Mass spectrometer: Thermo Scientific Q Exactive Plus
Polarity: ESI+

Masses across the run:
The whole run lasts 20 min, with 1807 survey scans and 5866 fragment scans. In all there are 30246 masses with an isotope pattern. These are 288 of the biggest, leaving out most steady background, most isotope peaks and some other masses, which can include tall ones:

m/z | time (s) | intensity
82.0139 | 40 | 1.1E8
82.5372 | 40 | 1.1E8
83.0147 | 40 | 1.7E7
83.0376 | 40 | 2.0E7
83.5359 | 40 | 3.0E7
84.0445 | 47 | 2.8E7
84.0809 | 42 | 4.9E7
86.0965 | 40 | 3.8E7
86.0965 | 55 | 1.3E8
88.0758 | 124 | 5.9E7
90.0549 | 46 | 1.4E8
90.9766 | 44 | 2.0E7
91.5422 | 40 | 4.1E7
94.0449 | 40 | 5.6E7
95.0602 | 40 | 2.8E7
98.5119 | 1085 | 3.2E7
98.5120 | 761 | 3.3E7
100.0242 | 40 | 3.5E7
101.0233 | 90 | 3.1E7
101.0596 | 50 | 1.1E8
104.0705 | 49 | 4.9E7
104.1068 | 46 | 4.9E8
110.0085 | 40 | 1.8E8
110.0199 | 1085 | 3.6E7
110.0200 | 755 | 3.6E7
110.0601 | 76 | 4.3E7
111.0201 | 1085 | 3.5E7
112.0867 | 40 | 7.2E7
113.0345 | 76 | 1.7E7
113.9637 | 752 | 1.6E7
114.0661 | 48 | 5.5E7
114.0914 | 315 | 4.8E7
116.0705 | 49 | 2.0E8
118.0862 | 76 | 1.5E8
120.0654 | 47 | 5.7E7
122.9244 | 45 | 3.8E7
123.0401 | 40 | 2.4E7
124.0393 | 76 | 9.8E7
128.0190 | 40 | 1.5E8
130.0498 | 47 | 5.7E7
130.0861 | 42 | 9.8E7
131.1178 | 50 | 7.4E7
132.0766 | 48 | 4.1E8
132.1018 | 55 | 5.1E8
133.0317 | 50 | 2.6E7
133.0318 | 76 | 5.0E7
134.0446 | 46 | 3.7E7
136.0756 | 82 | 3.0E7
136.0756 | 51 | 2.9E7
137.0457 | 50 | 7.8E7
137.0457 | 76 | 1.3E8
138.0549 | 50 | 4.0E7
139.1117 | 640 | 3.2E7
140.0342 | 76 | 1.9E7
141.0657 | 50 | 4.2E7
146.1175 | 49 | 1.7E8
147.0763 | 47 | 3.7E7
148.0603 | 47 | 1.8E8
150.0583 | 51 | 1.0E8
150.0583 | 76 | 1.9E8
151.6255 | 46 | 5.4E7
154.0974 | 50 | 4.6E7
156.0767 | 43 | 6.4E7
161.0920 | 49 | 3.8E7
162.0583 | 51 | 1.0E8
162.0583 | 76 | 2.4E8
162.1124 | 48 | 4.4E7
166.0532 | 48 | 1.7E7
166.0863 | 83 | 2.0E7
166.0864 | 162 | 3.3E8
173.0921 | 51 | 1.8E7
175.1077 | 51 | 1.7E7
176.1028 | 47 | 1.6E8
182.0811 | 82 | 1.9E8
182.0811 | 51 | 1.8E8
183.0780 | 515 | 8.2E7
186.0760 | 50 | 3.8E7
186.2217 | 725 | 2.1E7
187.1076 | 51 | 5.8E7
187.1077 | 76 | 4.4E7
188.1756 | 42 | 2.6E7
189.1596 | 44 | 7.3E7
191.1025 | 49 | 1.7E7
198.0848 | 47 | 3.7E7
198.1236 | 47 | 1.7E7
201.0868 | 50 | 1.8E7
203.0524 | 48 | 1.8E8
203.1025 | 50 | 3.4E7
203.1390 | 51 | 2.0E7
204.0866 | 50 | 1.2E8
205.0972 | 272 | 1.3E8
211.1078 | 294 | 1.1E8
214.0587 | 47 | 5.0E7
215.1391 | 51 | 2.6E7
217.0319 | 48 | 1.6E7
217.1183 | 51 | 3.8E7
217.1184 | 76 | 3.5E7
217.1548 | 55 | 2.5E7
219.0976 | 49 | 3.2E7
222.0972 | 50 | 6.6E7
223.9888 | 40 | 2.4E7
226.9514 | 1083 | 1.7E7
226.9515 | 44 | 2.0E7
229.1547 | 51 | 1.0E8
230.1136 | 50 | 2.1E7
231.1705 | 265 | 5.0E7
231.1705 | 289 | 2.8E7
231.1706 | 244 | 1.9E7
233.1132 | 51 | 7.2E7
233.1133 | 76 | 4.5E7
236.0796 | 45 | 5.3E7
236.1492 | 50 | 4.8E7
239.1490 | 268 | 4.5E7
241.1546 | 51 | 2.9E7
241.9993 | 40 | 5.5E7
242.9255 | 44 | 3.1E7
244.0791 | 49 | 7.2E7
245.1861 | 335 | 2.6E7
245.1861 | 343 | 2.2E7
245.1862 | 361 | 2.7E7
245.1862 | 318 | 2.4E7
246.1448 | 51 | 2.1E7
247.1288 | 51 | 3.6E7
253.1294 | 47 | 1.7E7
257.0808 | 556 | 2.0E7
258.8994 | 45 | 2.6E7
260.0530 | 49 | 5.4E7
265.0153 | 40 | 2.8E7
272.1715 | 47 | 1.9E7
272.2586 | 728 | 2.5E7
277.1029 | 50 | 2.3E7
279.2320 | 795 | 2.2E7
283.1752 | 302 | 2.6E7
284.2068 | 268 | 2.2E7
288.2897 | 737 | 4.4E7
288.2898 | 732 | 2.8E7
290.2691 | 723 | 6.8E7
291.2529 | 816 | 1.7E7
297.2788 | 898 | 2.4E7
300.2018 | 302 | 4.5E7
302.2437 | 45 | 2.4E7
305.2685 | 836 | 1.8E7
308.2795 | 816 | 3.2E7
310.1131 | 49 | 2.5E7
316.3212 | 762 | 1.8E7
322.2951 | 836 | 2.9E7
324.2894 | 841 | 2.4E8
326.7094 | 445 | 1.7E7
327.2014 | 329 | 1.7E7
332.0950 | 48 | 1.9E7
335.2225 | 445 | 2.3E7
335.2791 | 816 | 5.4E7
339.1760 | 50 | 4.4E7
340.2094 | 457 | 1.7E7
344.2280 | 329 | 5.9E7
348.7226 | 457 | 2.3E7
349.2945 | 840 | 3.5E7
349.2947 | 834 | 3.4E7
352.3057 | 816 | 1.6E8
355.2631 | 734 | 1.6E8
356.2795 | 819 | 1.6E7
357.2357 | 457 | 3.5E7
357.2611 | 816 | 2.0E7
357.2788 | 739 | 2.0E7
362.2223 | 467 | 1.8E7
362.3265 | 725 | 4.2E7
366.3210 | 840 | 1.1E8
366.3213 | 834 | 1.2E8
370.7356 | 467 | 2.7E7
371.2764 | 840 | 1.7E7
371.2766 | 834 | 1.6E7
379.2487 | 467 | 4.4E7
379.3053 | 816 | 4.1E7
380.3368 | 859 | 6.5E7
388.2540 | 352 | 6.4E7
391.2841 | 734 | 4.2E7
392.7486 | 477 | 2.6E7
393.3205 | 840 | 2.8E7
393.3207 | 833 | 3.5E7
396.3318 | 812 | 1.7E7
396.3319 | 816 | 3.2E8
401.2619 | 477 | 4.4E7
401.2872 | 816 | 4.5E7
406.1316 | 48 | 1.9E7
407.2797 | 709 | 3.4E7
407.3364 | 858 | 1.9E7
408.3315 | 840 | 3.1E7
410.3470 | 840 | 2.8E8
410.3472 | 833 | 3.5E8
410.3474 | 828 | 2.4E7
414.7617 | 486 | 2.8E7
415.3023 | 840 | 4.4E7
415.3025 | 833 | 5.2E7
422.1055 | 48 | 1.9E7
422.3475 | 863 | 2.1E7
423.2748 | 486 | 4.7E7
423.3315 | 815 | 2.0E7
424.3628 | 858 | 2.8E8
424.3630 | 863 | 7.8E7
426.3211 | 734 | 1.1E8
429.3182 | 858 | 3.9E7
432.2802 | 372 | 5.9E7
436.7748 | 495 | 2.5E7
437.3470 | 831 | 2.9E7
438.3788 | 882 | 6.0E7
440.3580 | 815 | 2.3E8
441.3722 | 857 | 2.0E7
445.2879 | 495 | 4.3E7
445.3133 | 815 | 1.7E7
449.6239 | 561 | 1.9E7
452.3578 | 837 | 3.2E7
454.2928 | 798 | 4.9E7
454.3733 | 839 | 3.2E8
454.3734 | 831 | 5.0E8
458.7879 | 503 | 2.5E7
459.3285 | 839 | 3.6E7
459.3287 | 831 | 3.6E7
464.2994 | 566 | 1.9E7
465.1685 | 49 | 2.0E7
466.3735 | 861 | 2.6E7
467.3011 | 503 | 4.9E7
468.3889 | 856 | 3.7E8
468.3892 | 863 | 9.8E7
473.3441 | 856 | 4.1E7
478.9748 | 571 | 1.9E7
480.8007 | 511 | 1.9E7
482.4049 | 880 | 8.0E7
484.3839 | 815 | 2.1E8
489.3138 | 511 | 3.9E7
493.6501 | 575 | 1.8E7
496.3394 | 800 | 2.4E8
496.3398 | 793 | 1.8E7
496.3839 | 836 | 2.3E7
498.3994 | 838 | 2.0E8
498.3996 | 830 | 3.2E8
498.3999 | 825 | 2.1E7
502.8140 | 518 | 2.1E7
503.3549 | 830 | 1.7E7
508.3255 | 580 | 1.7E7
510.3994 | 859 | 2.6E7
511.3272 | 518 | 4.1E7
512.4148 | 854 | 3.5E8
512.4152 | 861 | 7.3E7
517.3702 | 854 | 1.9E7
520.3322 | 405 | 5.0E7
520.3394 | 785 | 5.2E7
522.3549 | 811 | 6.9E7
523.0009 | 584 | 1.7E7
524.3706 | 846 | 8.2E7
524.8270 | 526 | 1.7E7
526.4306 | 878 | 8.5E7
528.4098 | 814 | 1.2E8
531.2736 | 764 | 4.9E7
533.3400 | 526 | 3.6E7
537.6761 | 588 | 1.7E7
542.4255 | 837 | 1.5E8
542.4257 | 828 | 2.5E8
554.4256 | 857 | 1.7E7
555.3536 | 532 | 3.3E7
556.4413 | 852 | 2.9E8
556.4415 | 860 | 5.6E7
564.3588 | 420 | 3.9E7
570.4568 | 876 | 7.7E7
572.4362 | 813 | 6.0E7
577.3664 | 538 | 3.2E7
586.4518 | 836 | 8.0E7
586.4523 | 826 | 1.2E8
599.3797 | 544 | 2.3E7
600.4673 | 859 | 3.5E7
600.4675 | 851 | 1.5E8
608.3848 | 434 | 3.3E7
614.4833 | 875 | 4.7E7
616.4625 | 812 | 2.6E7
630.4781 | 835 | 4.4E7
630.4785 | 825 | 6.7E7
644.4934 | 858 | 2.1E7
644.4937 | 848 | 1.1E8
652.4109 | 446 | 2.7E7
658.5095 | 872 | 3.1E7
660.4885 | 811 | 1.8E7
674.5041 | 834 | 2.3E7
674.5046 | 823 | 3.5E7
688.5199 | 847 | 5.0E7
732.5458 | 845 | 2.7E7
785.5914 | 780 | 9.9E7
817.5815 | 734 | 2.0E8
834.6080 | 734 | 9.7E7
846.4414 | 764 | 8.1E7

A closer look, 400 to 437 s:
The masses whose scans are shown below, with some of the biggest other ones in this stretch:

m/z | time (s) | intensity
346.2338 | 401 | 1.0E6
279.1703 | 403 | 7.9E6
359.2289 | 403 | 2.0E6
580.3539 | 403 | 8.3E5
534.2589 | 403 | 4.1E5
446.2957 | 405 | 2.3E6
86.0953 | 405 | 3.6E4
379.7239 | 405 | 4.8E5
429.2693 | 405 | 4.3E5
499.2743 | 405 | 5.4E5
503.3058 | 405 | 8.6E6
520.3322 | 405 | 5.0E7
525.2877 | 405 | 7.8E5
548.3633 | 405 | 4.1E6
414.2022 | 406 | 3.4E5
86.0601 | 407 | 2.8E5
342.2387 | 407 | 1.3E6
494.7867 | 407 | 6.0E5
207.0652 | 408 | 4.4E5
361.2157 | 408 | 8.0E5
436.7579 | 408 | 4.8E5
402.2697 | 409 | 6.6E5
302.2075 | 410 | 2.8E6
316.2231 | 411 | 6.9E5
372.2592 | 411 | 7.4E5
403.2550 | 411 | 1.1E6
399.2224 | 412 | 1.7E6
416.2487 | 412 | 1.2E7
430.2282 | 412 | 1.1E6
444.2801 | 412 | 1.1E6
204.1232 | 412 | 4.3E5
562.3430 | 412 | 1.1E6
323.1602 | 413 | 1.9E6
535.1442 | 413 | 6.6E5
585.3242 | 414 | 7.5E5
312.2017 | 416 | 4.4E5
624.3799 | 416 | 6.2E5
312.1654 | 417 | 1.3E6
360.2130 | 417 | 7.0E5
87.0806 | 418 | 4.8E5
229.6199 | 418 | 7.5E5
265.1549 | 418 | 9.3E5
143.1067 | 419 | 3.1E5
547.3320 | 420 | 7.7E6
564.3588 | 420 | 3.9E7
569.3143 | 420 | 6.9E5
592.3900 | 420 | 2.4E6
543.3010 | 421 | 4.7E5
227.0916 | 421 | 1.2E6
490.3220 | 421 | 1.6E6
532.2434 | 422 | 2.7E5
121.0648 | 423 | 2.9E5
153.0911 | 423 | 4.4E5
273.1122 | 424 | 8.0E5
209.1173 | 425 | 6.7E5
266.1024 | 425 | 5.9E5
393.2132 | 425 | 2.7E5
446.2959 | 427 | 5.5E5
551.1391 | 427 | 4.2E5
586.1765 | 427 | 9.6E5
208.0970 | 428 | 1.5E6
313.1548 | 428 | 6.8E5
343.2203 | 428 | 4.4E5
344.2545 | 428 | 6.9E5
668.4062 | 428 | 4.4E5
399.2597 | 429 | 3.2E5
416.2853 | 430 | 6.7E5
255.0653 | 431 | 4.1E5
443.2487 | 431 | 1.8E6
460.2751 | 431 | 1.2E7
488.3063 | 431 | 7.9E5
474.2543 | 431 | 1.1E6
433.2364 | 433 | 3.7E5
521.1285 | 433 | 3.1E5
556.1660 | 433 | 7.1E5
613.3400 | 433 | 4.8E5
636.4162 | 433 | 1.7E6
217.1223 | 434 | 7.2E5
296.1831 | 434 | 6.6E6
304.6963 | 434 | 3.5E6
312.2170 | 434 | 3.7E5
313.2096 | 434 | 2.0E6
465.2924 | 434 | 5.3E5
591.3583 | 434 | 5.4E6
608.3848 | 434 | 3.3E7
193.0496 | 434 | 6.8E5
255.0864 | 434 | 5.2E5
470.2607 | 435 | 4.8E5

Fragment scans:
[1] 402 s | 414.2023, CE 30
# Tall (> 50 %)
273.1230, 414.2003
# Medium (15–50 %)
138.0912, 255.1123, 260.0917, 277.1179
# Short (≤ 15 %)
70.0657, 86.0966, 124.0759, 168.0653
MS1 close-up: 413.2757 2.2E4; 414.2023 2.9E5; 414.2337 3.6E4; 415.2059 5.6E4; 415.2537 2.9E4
Formula candidates: C22H28N3O5+ 0.84. The first would be C22H27N3O5 as [M+H]+. Under C22H28N3O5+: fragments: 277.1179 C14H17N2O4+, 273.1230 C15H17N2O3+, 260.0917 C14H14NO4+, 255.1123 C15H15N2O2+, 168.0653 C8H10NO3+, 138.0912 C8H12NO+, 124.0759 C7H10NO+, 86.0966 C5H12N+, 70.0657 C4H8N+. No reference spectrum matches.

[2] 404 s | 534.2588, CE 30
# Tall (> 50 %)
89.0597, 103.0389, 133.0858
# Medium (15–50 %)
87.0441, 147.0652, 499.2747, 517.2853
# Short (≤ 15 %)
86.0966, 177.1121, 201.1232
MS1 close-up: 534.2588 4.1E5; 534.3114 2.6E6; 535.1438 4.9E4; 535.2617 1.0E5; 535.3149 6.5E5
Low-mass fragments fit 147.0652 C6H11O4+, 103.0389 C4H7O3+, 89.0597 C4H9O2+, 87.0441 C4H7O2+, 86.0966 C5H12N+. Often a marker: 89.0597 (polyethylene glycol unit); isomers are possible. Formula: undetermined. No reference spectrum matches. The spectrum may be mixed.

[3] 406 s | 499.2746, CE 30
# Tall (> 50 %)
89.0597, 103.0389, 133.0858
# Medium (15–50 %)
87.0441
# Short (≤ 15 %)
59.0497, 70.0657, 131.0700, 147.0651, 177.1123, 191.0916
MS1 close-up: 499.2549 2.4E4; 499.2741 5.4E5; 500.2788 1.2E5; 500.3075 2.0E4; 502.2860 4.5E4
Likely formula C22H42O12 ([M+H]+, ion C22H43O12+).
Chance of each structure for C22H42O12 [M+H]+:
- 15% O=C1COCCOCCOCCOCCOCCOCCOCCOCCOCCOCCO1 (in silico)
- 7% CC(C)(C)OC(=O)COCCOCCOCCOCCOCCOCCOCCOCC(=O)O
- 78% none of these
Peak formulas, by exact mass:
- 59.0497 C3H7O+
- 87.0441 C4H7O2+
- 89.0597 C4H9O2+
- 103.0389 C4H7O3+
- 131.0700 C6H11O3+
- 147.0651 C6H11O4+
- 177.1123 C8H17O4+
- 191.0916 C8H15O5+

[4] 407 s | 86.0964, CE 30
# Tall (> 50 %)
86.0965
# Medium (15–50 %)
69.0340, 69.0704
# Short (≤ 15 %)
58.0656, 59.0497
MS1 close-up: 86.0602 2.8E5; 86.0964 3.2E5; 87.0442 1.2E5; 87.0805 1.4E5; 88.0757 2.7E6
Likely formula C5H11N ([M+H]+, ion C5H12N+). The spectrum may be mixed.

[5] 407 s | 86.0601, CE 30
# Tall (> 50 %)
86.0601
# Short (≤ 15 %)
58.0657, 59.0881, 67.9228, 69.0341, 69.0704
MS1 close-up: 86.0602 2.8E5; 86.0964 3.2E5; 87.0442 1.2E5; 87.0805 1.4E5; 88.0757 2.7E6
Composition C4H8NO+; not identified further. The spectrum may be mixed.

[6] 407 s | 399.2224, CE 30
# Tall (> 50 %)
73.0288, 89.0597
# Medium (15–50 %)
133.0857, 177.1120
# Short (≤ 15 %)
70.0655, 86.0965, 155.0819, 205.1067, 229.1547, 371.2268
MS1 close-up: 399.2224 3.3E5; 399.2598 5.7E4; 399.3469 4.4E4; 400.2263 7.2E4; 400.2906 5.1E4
Low-mass fragments fit 89.0597 C4H9O2+, 86.0965 C5H12N+, 73.0288 C3H5O2+, 70.0655 C4H8N+. Often a marker: 89.0597 (polyethylene glycol unit); isomers are possible. Formula: undetermined. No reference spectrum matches.

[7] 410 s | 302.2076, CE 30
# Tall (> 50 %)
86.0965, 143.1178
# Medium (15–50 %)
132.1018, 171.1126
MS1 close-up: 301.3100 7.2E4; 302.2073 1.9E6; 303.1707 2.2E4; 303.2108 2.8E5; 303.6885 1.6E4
Likely formula C14H27N3O4 ([M+H]+, ion C14H28N3O4+).
Chance of each structure for C14H27N3O4 [M+H]+:
- 17% Gly-Ile-Ile, CCC(C)C(NC(=O)C(NC(=O)CN)C(C)CC)C(=O)O
- 5% Gly-Leu-Ile, CCC(C)C(NC(=O)C(CC(C)C)NC(=O)CN)C(=O)O
- 4% Gly-Ile-Leu, CCC(C)C(NC(=O)CN)C(=O)NC(CC(C)C)C(=O)O
- 74% none of these
Peak formulas, by exact mass:
- 86.0965 C5H12N+
- 132.1018 C6H14NO2+
- 143.1178 C7H15N2O+
- 171.1126 C8H15N2O2+

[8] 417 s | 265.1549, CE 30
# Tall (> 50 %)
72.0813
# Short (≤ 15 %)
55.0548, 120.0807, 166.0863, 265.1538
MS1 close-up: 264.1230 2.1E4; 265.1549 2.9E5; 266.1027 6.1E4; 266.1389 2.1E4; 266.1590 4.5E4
Tentatively Valylphenylalanine, CC(C)C(N)C(=O)NC(Cc1ccccc1)C(=O)O or a related isomer (C14H20N2O3, [M+H]+). Class: Carboxylic acids and derivatives.
Peak formulas, by exact mass:
- 55.0548 C4H7+
- 72.0813 C4H10N+
- 120.0807 C8H10N+
- 166.0863 C9H12NO2+ (C5H9NO lost)
- 265.1538 precursor

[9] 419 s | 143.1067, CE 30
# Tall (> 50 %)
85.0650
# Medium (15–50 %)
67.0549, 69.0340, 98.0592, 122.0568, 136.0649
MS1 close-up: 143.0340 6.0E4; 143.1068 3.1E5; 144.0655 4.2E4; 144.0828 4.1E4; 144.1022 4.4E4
Composition C8H15O2+; not identified further.
Peak formulas, by exact mass:
- 67.0549 C5H7+ (C3H8O2 lost)
- 69.0340 C4H5O+ (C4H10O lost)
- 85.0650 C5H9O+ (C3H6O lost)

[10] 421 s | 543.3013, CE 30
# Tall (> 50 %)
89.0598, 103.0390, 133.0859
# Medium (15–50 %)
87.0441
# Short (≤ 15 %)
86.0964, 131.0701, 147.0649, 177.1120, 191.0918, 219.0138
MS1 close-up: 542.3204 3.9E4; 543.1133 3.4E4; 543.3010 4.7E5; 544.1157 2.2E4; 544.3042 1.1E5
Composition C24H47O13+; not identified further.
Chance of each structure for C24H46O13 [M+H]+:
- 14% CC(C)(C)OC(=O)COCCOCCOCCOCCOCCOCCOCCOCCOCC(=O)O
- 86% none of these
Peak formulas, by exact mass:
- 87.0441 C4H7O2+
- 89.0598 C4H9O2+
- 103.0390 C4H7O3+
- 131.0701 C6H11O3+
- 147.0649 C6H11O4+
- 177.1120 C8H17O4+
- 191.0918 C8H15O5+
- 219.0138 C7H7O8+

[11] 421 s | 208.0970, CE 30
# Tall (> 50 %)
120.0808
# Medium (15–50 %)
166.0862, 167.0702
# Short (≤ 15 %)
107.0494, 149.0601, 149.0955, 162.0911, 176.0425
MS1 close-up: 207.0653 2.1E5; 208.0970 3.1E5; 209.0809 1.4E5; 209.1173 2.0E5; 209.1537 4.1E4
Likely N-acetylphenylalanine, CC(=O)NC(Cc1ccccc1)C(=O)O (C11H13NO3, [M+H]+). Class: Carboxylic acids and derivatives.
Chance of each structure for C11H13NO3 [M+H]+:
- 74% N-acetylphenylalanine, CC(=O)NC(Cc1ccccc1)C(=O)O
- 26% none of these
Peak formulas, by exact mass:
- 120.0808 C8H10N+ phenylalanine immonium
- 149.0601 C9H9O2+ (*C(Cc1ccccc1)C(=O)O)
- 162.0911 C10H12NO+ (CH2O2 lost)
- 166.0862 C9H12NO2+ (C2H2O lost)
- 167.0702 C9H11O3+ (C2H3N lost)

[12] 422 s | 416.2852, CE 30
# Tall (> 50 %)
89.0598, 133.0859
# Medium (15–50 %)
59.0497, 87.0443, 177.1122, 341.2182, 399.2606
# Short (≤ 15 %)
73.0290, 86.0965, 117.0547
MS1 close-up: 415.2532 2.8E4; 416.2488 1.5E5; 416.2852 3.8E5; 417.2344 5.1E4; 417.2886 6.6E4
Likely formula C18H38O9 ([M+NH4]+, ion C18H42NO9+). Class: Organooxygen compounds.
Chance of each structure for C18H38O9 [M+NH4]+:
- 13% CC(O)COC(C)COCCOCCOCCOCCOCCOCCO (in silico)
- 5% COCCOCCOCCOCCOCCOCCOCCOCCCO
- 5% COCCOCCOCCOCCOCCOCCOCCOCCOC
- 3% CC(CO)OCC(C)OCCOCCOCCOCCOCCOCCO (in silico)
- 74% none of these
Peak formulas, by exact mass:
- 59.0497 C3H7O+
- 73.0290 C3H5O2+
- 87.0443 C4H7O2+
- 89.0598 C4H9O2+
- 117.0547 C5H9O3+
- 177.1122 C8H17O4+
- 341.2182 C15H33O8+ (C3H9NO lost)
- 399.2606 C18H39O9+ (NH3 lost)

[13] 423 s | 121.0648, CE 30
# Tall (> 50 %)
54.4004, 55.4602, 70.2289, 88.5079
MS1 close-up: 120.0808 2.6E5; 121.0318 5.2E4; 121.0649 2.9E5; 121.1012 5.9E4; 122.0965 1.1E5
Tentative composition C8H9O+. May be an in-source fragment. Some main peaks are unassigned, so the spectrum may be mixed.

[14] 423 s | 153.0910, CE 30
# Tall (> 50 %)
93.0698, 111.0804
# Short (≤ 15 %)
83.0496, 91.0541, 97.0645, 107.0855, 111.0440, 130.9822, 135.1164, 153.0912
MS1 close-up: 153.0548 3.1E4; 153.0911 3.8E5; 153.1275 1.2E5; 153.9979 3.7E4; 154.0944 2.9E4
Composition C9H13O2+; not identified further.
Peak formulas, by exact mass:
- 83.0496 C5H7O+ (C4H6O lost)
- 91.0541 C7H7+ (C2H6O2 lost)
- 93.0698 C7H9+ (C2H4O2 lost)
- 97.0645 C6H9O+ (C3H4O lost)
- 107.0855 C8H11+ (CH2O2 lost)
- 111.0440 C6H7O2+ (C3H6 lost)
- 111.0804 C7H11O+ (C2H2O lost)
- 153.0912 precursor

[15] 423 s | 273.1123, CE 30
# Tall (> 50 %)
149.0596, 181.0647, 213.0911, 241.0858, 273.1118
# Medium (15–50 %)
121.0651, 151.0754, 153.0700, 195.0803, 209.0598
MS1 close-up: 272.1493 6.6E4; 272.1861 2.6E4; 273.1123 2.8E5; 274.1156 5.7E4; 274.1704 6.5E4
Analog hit: Rhapontigenin | COc1ccc(C=Cc2cc(O)cc(O)c2)cc1O | [M+H]+ | delta +14.0157 | +CH2. (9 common, 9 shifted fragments) Ion C16H17O4+, neutral C16H16O4. Probably one more CH2 (methylated form or homolog); the site is not known. Treat the relationship as a lead only.
Peak formulas, by exact mass:
- 121.0651 C8H9O+
- 149.0596 C9H9O2+
- 151.0754 C9H11O2+
- 153.0700 C12H9+
- 181.0647 C13H9O+ (C3H8O3 lost)
- 195.0803 C14H11O+ (C2H6O3 lost)
- 209.0598 C14H9O2+
- 213.0911 C14H13O2+ (C2H4O2 lost)
- 241.0858 C15H13O3+ (CH4O lost)
- 273.1118 precursor

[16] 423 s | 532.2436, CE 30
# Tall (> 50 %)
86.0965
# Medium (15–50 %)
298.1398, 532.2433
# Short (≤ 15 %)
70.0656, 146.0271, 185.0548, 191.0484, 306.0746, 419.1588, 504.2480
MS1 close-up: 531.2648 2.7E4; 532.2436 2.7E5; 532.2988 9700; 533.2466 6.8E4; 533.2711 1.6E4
Low-mass fragments fit 86.0965 C5H12N+, 70.0656 C4H8N+. Often a marker: 86.0965 (leucine or isoleucine immonium); isomers are possible. Formula: undetermined. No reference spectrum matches.

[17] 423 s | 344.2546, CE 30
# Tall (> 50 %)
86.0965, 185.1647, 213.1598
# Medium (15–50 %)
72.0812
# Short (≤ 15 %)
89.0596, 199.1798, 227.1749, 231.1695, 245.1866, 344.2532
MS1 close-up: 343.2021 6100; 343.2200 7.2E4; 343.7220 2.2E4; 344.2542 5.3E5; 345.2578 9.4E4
Likely formula C17H33N3O4 ([M+H]+, ion C17H34N3O4+). Class: Polypeptides.
Chance of each structure for C17H33N3O4 [M+H]+:
- 6% Val-Ile-Ile, CCC(C)C(NC(=O)C(NC(=O)C(N)C(C)C)C(C)CC)C(=O)O
- 4% Val-Ile-Leu, CCC(C)C(NC(=O)C(N)C(C)C)C(=O)NC(CC(C)C)C(=O)O
- 3% Val-Leu-Ile, CCC(C)C(NC(=O)C(CC(C)C)NC(=O)C(N)C(C)C)C(=O)O
- 87% none of these
Peak formulas, by exact mass:
- 72.0812 C4H10N+
- 86.0965 C5H12N+
- 185.1647 C10H21N2O+
- 199.1798 C11H23N2O+
- 213.1598 C11H21N2O2+
- 227.1749 C12H23N2O2+
- 231.1695 C11H23N2O3+
- 245.1866 C12H25N2O3+ (C5H9NO lost)
- 344.2532 precursor

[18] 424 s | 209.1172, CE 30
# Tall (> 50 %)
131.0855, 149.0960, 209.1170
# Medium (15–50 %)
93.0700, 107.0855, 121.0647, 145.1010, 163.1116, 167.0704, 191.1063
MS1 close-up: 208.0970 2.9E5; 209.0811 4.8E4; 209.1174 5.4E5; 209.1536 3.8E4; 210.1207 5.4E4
Composition C12H17O3+; not identified further. May be an in-source fragment.
Peak formulas, by exact mass:
- 93.0700 C7H9+
- 107.0855 C8H11+
- 121.0647 C8H9O+ (C4H8O2 lost)
- 131.0855 C10H11+ (C2H6O3 lost)
- 145.1010 C11H13+ (CH2O2 + H2O lost)
- 149.0960 C10H13O+ (C2H4O2 lost)
- 163.1116 C11H15O+ (CH2O2 lost)
- 167.0704 C9H11O3+ (C3H6 lost)
- 191.1063 C12H15O2+ (H2O lost)
- 209.1170 precursor

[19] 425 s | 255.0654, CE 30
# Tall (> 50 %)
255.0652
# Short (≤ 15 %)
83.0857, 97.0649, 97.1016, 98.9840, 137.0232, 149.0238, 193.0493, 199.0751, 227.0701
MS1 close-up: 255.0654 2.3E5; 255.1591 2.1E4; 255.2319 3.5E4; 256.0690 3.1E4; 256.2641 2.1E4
Composition C15H11O4+; not identified further. Class: Isoflavonoids.
Peak formulas, by exact mass:
- 137.0232 C7H5O3+
- 149.0238 C8H5O3+
- 199.0751 C13H11O2+ (C2O2 lost)
- 227.0701 C14H11O3+ (CO lost)
- 255.0652 precursor

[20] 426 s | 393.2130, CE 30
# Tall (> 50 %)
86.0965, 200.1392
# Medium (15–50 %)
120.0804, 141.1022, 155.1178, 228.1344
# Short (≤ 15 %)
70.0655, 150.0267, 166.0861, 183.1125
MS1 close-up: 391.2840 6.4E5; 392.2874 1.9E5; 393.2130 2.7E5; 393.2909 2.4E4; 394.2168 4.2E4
Likely formula C19H28N4O5 ([M+H]+, ion C19H29N4O5+). Class: Polypeptides.
Chance of each structure for C19H28N4O5 [M+H]+:
- 6% Asn-Ile-Phe, CCC(C)C(NC(=O)C(N)CC(N)=O)C(=O)NC(Cc1ccccc1)C(=O)O
- 5% Asn-Leu-Phe, CC(C)CC(NC(=O)C(N)CC(N)=O)C(=O)NC(Cc1ccccc1)C(=O)O
- 89% none of these
Peak formulas, by exact mass:
- 70.0655 C4H8N+
- 86.0965 C5H12N+
- 120.0804 C8H10N+
- 141.1022 C7H13N2O+
- 155.1178 C8H15N2O+
- 166.0861 C9H12NO2+
- 183.1125 C9H15N2O2+
- 200.1392 C9H18N3O2+
- 228.1344 C10H18N3O3+

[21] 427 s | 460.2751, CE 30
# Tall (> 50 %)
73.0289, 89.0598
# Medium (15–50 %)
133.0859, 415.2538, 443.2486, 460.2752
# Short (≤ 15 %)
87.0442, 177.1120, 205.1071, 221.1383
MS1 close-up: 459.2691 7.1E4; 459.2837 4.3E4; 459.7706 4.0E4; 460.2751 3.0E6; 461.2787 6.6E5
Likely formula C19H38O11 ([M+NH4]+, ion C19H42NO11+).
Chance of each structure for C19H38O11 [M+NH4]+:
- 21% O=COCCOCCOCCOCCOCCOCCOCCOCCOCCO (in silico)
- 79% none of these
Peak formulas, by exact mass:
- 73.0289 C3H5O2+
- 89.0598 C4H9O2+
- 177.1120 C8H17O4+
- 205.1071 C9H17O5+
- 415.2538 C18H39O10+ (CH3NO lost)
- 443.2486 C19H39O11+ (NH3 lost)
- 460.2752 precursor

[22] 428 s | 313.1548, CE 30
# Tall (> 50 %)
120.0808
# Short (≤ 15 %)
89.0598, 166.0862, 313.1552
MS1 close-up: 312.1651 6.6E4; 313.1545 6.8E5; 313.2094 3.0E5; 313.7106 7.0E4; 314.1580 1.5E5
[M+H]+ of C18H20N2O3: Phe-Phe, NC(Cc1ccccc1)C(=O)NC(Cc1ccccc1)C(=O)O, or an isomer much like it. Class: Carboxylic acids and derivatives.
Peak formulas, by exact mass:
- 120.0808 C8H10N+
- 166.0862 C9H12NO2+
- 313.1552 precursor

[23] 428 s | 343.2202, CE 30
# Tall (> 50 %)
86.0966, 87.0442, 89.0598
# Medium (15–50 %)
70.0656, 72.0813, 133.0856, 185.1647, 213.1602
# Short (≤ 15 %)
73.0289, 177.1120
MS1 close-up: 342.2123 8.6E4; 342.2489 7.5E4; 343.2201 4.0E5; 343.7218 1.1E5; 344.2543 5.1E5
Low-mass fragments fit 89.0598 C4H9O2+, 87.0442 C4H7O2+, 86.0966 C5H12N+, 73.0289 C3H5O2+, 72.0813 C4H10N+, 70.0656 C4H8N+. Often a marker: 89.0598 (polyethylene glycol unit), 86.0966 (leucine or isoleucine immonium), 70.0656 (proline immonium); isomers are possible. Formula: undetermined. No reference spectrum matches.

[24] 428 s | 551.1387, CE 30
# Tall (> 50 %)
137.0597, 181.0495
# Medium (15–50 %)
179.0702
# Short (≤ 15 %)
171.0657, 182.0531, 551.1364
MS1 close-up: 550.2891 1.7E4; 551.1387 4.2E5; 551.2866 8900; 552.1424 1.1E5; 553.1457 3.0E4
Composition C25H27O14+; not identified further.
Peak formulas, by exact mass:
- 137.0597 C8H9O2+
- 179.0702 C10H11O3+
- 181.0495 C9H9O4+
- 551.1364 precursor

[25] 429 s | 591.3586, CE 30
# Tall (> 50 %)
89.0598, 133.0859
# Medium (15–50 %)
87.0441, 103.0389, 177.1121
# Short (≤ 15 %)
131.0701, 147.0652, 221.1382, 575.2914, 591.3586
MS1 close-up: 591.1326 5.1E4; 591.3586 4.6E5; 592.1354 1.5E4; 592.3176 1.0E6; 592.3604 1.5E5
Tentative: HO-PEG13-OH (C26H54O14, [M+H]+), OCCOCCOCCOCCOCCOCCOCCOCCOCCOCCOCCOCCOCCO, or a close isomer.
Peak formulas, by exact mass:
- 87.0441 C4H7O2+
- 89.0598 C4H9O2+
- 131.0701 C6H11O3+
- 177.1121 C8H17O4+
- 221.1382 C10H21O5+
- 591.3586 precursor

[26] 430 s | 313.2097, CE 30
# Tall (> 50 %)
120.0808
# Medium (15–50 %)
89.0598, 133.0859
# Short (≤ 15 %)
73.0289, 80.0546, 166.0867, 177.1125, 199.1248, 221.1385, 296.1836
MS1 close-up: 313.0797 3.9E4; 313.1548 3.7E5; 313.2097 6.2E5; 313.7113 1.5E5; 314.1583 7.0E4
Precursor loses NH3 to 296.1836. Low-mass fragments fit 89.0598 C4H9O2+. Often a marker: 89.0598 (polyethylene glycol unit); isomers are possible. Formula candidates: C14H30N2NaO4+ 0.33. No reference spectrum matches.

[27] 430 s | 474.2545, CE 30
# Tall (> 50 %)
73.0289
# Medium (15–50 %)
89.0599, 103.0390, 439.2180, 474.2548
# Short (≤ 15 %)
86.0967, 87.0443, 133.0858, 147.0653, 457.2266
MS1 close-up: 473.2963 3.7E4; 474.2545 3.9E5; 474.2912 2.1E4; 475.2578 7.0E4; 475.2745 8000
Composition C19H40NO12+; not identified further. Class: Carboxylic acids and derivatives.
Peak formulas, by exact mass:
- 73.0289 C3H5O2+
- 87.0443 C4H7O2+
- 89.0599 C4H9O2+
- 103.0390 C4H7O3+
- 147.0653 C6H11O4+
- 439.2180 C19H35O11+ (H2O + NH3 lost)
- 457.2266 C19H37O12+ (NH3 lost)
- 474.2548 precursor

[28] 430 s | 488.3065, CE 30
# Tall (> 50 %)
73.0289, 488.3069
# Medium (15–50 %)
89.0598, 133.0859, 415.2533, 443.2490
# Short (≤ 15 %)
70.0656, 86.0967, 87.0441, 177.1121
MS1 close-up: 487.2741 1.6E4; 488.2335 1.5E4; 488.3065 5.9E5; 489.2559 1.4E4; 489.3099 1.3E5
Composition C21H46NO11+; not identified further.
Peak formulas, by exact mass:
- 73.0289 C3H5O2+
- 87.0441 C4H7O2+
- 89.0598 C4H9O2+
- 177.1121 C8H17O4+
- 415.2533 C18H39O10+ (C3H7NO lost)
- 443.2490 C19H39O11+ (C2H7N lost)
- 488.3069 precursor

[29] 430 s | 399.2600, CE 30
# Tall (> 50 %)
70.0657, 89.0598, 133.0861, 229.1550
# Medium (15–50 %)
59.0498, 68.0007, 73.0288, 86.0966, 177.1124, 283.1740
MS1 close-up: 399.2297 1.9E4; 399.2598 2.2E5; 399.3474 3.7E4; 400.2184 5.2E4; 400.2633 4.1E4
Comes out with scan 12, and the two masses fit one molecule, C18H38O9, as [M+NH4]+ there and [M+H]+ here. Without that clue: Tentative composition C19H35N4O5+.
Chance of each structure for C19H34N4O5 [M+H]+:
- 21% CCC(C)C(NC(=O)C1CCCN1C(=O)C(NC(=O)C(C)N)C(C)C)C(=O)O
- 79% none of these
Peak formulas, by exact mass:
- 59.0498 C3H7O+
- 68.0007 C2N2O+•
- 70.0657 C4H8N+
- 73.0288 C3H5O2+
- 86.0966 C5H12N+
- 229.1550 C11H21N2O3+

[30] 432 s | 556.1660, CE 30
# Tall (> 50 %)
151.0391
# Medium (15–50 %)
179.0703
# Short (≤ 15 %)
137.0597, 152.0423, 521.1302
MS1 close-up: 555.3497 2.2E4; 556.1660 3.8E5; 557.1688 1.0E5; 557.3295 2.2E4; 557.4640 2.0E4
Tentative composition C24H30NO14+.
Chance of each structure for C24H26O14 [M+NH4]+:
- 10% COc1cc(CCC(=O)OC(C(=O)O)C(O)C(O)C(OC(=O)c2ccc(O)c(OC)c2)C(=O)O)ccc1O (in silico)
- 90% none of these
Peak formulas, by exact mass:
- 137.0597 C8H9O2+
- 151.0391 C8H7O3+
- 179.0703 C10H11O3+
- 521.1302 C24H25O13+ (H2O + NH3 lost)

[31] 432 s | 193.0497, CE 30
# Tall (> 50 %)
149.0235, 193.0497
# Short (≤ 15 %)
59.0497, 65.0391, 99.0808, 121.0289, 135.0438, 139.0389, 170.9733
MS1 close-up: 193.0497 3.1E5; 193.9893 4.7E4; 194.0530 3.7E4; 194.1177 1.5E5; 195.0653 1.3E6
Composition C10H9O4+; not identified further. May be an in-source fragment.
Peak formulas, by exact mass:
- 65.0391 C5H5+
- 121.0289 C7H5O2+ (C3H4O2 lost)
- 139.0389 C7H7O3+ (C3H2O lost)
- 149.0235 C8H5O3+ (C2H4O lost)
- 193.0497 precursor

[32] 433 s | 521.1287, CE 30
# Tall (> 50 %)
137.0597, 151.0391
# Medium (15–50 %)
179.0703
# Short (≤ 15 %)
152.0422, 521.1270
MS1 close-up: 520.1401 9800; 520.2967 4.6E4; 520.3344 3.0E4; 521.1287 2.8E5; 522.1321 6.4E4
Tentative composition C24H25O13+.
Peak formulas, by exact mass:
- 137.0597 C8H9O2+
- 151.0391 C8H7O3+
- 179.0703 C10H11O3+
- 521.1270 precursor

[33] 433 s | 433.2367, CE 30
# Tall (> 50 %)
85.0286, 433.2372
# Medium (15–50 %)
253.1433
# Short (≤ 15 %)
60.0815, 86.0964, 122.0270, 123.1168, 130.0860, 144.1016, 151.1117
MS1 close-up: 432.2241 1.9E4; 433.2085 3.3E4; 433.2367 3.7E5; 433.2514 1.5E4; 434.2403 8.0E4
Likely formula C20H36N2O6S ([M+H]+, ion C20H37N2O6S+).
Chance of each structure for C20H36N2O6S [M+H]+:
- 14% CCCCCC=CC(CC(=O)OC(CC(=O)[O-])C[N+](C)(C)C)SCC(N)C(=O)O (in silico)
- 3% CCCCCC=CC(CC(=O)OC(CCC(=O)[O-])[N+](C)(C)C)SCC(N)C(=O)O (in silico)
- 83% none of these
Peak formulas, by exact mass:
- 60.0815 C3H10N+
- 85.0286 C4H5O2+
- 86.0964 C5H12N+
- 122.0270 C3H8NO2S+
- 123.1168 C9H15+
- 130.0860 C6H12NO2+
- 144.1016 C7H14NO2+
- 151.1117 C10H15O+
- 253.1433 C14H21O4+
- 433.2372 precursor

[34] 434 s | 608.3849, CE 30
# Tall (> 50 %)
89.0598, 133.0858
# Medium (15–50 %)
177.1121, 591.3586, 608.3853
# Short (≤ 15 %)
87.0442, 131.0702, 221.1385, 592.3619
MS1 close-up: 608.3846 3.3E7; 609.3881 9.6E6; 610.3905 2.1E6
Elutes with scan 25, and the two masses fit one molecule, C26H54O14, as [M+H]+ there and [M+NH4]+ here. [M+NH4]+, C26H54O14, O(CCOCCOCCOCCOCCO)CCOCCOCCOCCOCCOCCOCCOCCO, HO-PEG13-OH [level 2] Isomers are not excluded.
Peak formulas, by exact mass:
- 87.0442 C4H7O2+
- 89.0598 C4H9O2+ (*CCOCCO)
- 177.1121 C8H17O4+ (*CCOCCOCCOCCO)
- 221.1385 C10H21O5+ (*CCOCCOCCOCCOCCO)
- 608.3853 precursor

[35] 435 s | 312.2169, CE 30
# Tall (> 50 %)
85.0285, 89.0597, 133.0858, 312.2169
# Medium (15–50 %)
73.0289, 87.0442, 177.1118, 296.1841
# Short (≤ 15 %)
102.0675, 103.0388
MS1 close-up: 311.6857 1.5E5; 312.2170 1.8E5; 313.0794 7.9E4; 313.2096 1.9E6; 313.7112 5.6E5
Composition C17H30NO4+; not identified further. The spectrum may be mixed.
Peak formulas, by exact mass:
- 73.0289 C3H5O2+
- 85.0285 C4H5O2+
- 87.0442 C4H7O2+
- 103.0388 C4H7O3+
- 312.2169 precursor

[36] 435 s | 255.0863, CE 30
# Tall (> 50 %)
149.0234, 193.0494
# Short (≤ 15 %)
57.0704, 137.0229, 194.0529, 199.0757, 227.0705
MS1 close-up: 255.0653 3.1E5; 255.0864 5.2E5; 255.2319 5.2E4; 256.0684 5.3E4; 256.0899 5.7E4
Likely formula C12H14O6 ([M+H]+, ion C12H15O6+). Class: Benzene and substituted derivatives.
Chance of each structure for C12H14O6 [M+H]+:
- 31% Bis(2-Hydroxyethyl) terephthalate, O=C(OCCO)c1ccc(C(=O)OCCO)cc1
- 16% bis(2-hydroxyethyl) benzene-1,2-dicarboxylate, O=C(OCCO)c1ccccc1C(=O)OCCO
- 53% none of these
Peak formulas, by exact mass:
- 137.0229 C7H5O3+
- 149.0234 C8H5O3+
- 193.0494 C10H9O4+ (C2H6O2 lost)

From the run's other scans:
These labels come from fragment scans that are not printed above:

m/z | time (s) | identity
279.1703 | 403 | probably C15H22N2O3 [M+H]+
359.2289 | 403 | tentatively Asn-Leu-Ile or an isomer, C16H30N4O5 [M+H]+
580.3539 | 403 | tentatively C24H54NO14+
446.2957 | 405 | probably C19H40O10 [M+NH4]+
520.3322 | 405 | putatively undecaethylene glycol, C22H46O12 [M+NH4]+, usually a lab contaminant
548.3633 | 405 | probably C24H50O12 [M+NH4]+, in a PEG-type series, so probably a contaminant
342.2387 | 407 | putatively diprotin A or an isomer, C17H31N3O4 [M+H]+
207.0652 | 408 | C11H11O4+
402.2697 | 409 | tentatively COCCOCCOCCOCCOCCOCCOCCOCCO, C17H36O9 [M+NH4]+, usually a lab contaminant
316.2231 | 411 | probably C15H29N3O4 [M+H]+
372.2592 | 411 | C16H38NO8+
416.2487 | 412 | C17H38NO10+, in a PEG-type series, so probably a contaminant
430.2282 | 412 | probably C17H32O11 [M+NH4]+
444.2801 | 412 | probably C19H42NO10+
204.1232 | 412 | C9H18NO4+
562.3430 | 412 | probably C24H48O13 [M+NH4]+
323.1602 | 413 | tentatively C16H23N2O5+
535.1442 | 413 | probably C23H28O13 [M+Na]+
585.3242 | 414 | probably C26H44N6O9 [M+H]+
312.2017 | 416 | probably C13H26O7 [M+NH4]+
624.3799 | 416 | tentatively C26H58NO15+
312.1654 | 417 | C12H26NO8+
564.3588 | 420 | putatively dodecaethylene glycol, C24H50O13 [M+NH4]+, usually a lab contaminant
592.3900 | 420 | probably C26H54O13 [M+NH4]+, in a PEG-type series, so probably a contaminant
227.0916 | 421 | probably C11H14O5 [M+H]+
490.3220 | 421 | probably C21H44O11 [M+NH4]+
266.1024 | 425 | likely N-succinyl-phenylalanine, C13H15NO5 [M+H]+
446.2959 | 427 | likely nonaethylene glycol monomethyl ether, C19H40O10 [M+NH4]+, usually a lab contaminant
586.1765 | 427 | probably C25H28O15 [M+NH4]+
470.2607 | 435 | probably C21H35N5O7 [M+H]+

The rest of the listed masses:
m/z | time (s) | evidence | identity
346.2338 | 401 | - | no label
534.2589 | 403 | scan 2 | no label
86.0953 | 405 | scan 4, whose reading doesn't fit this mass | no label
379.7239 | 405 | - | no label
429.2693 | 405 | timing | probably [M+H]+ of the molecule that gives 446.2957 (C19H40O10)
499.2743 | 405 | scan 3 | probably C22H42O12 [M+H]+
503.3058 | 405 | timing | probably [M+H]+ of the molecule that gives 520.3322 (putatively undecaethylene glycol), usually a lab contaminant
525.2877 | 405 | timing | probably [M+Na]+ of the molecule that gives 520.3322 (putatively undecaethylene glycol), usually a lab contaminant
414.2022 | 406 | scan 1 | no label
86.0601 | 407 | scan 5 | probably C4H8NO+ (the spectrum may be mixed)
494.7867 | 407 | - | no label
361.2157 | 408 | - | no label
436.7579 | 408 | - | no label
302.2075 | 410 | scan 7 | probably C14H27N3O4 [M+H]+
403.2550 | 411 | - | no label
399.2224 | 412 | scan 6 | no label
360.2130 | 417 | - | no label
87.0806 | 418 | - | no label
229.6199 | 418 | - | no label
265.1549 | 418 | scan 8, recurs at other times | tentatively Valylphenylalanine or an isomer, C14H20N2O3 [M+H]+ (perhaps background, or a peak's tail)
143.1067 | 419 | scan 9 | C8H15O2+
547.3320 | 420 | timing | probably [M+H]+ of the molecule that gives 564.3588 (putatively dodecaethylene glycol), usually a lab contaminant
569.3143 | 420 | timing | probably [M+Na]+ of the molecule that gives 564.3588 (putatively dodecaethylene glycol), usually a lab contaminant
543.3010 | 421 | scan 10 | C24H47O13+
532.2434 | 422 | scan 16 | no label
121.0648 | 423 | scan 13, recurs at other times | tentatively C8H9O+ (the spectrum may be mixed) (perhaps background, or a peak's tail)
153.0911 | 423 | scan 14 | C9H13O2+
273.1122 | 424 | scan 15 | probably C16H16O4 [M+H]+
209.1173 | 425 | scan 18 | C12H17O3+
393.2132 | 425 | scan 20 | probably C19H28N4O5 [M+H]+
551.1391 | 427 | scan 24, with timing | probably [M+H-H2O]+ of the molecule that gives 586.1765 (C25H28O15)
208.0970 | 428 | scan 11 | likely N-acetylphenylalanine, C11H13NO3 [M+H]+
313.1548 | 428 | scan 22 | Phe-Phe or an isomer, C18H20N2O3 [M+H]+
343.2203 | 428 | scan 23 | no label
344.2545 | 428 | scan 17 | probably C17H33N3O4 [M+H]+
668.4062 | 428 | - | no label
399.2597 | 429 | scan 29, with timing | tentatively C19H35N4O5+, though it may just be [M+H]+ of the molecule that gives 416.2853 (C18H38O9)
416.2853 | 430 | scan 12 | probably C18H38O9 [M+NH4]+
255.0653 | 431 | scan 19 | C15H11O4+
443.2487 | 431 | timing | probably [M+H]+ of the molecule that gives 460.2751 (C19H38O11), in a PEG-type series, so probably a contaminant
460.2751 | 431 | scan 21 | probably C19H38O11 [M+NH4]+, in a PEG-type series, so probably a contaminant
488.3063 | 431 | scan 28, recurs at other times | C21H46NO11+ (perhaps background, or a peak's tail)
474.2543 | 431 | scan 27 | C19H40NO12+
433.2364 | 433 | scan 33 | probably C20H36N2O6S [M+H]+
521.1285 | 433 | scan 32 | tentatively C24H25O13+
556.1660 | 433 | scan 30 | tentatively C24H30NO14+
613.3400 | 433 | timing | probably [M+Na]+ of the molecule that gives 608.3848 (putatively HO-PEG13-OH), usually a lab contaminant
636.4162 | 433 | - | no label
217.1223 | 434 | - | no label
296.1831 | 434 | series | probably an ethoxylated polymer, one of a series with steps of C2H4O
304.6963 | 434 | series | probably an ethoxylated polymer, one of a series with steps of C2H4O
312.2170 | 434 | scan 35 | C17H30NO4+ (the spectrum may be mixed)
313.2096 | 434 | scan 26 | no label
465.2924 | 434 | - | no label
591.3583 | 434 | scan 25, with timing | probably [M+H]+ of the molecule that gives 608.3848 (putatively HO-PEG13-OH), usually a lab contaminant
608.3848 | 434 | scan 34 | putatively HO-PEG13-OH, C26H54O14 [M+NH4]+, usually a lab contaminant
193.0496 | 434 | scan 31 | C10H9O4+
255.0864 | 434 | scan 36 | probably C12H14O6 [M+H]+

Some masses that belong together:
- At 405 s, 2 masses probably come from one molecule, C19H40O10: 446.2957 [M+NH4]+ and 429.2693 [M+H]+.
- At 405 s, 3 masses probably come from one molecule, putatively undecaethylene glycol (C22H46O12), usually a lab contaminant: 520.3322 [M+NH4]+, 503.3058 [M+H]+ and 525.2877 [M+Na]+.
- At 420 s, 3 masses probably come from one molecule, putatively dodecaethylene glycol (C24H50O13), usually a lab contaminant: 564.3588 [M+NH4]+, 547.3320 [M+H]+ and 569.3143 [M+Na]+.
- At 427 s, 2 masses probably come from one molecule, C25H28O15: 586.1765 [M+NH4]+ and 551.1391 [M+H-H2O]+.
- At 431 s, 2 masses probably come from one molecule, C19H38O11, in a PEG-type series, so probably a contaminant: 460.2751 [M+NH4]+ and 443.2487 [M+H]+.
- At 434 s, 3 masses probably come from one molecule, putatively HO-PEG13-OH (C26H54O14), usually a lab contaminant: 608.3848 [M+NH4]+, 591.3583 [M+H]+ and 613.3400 [M+Na]+.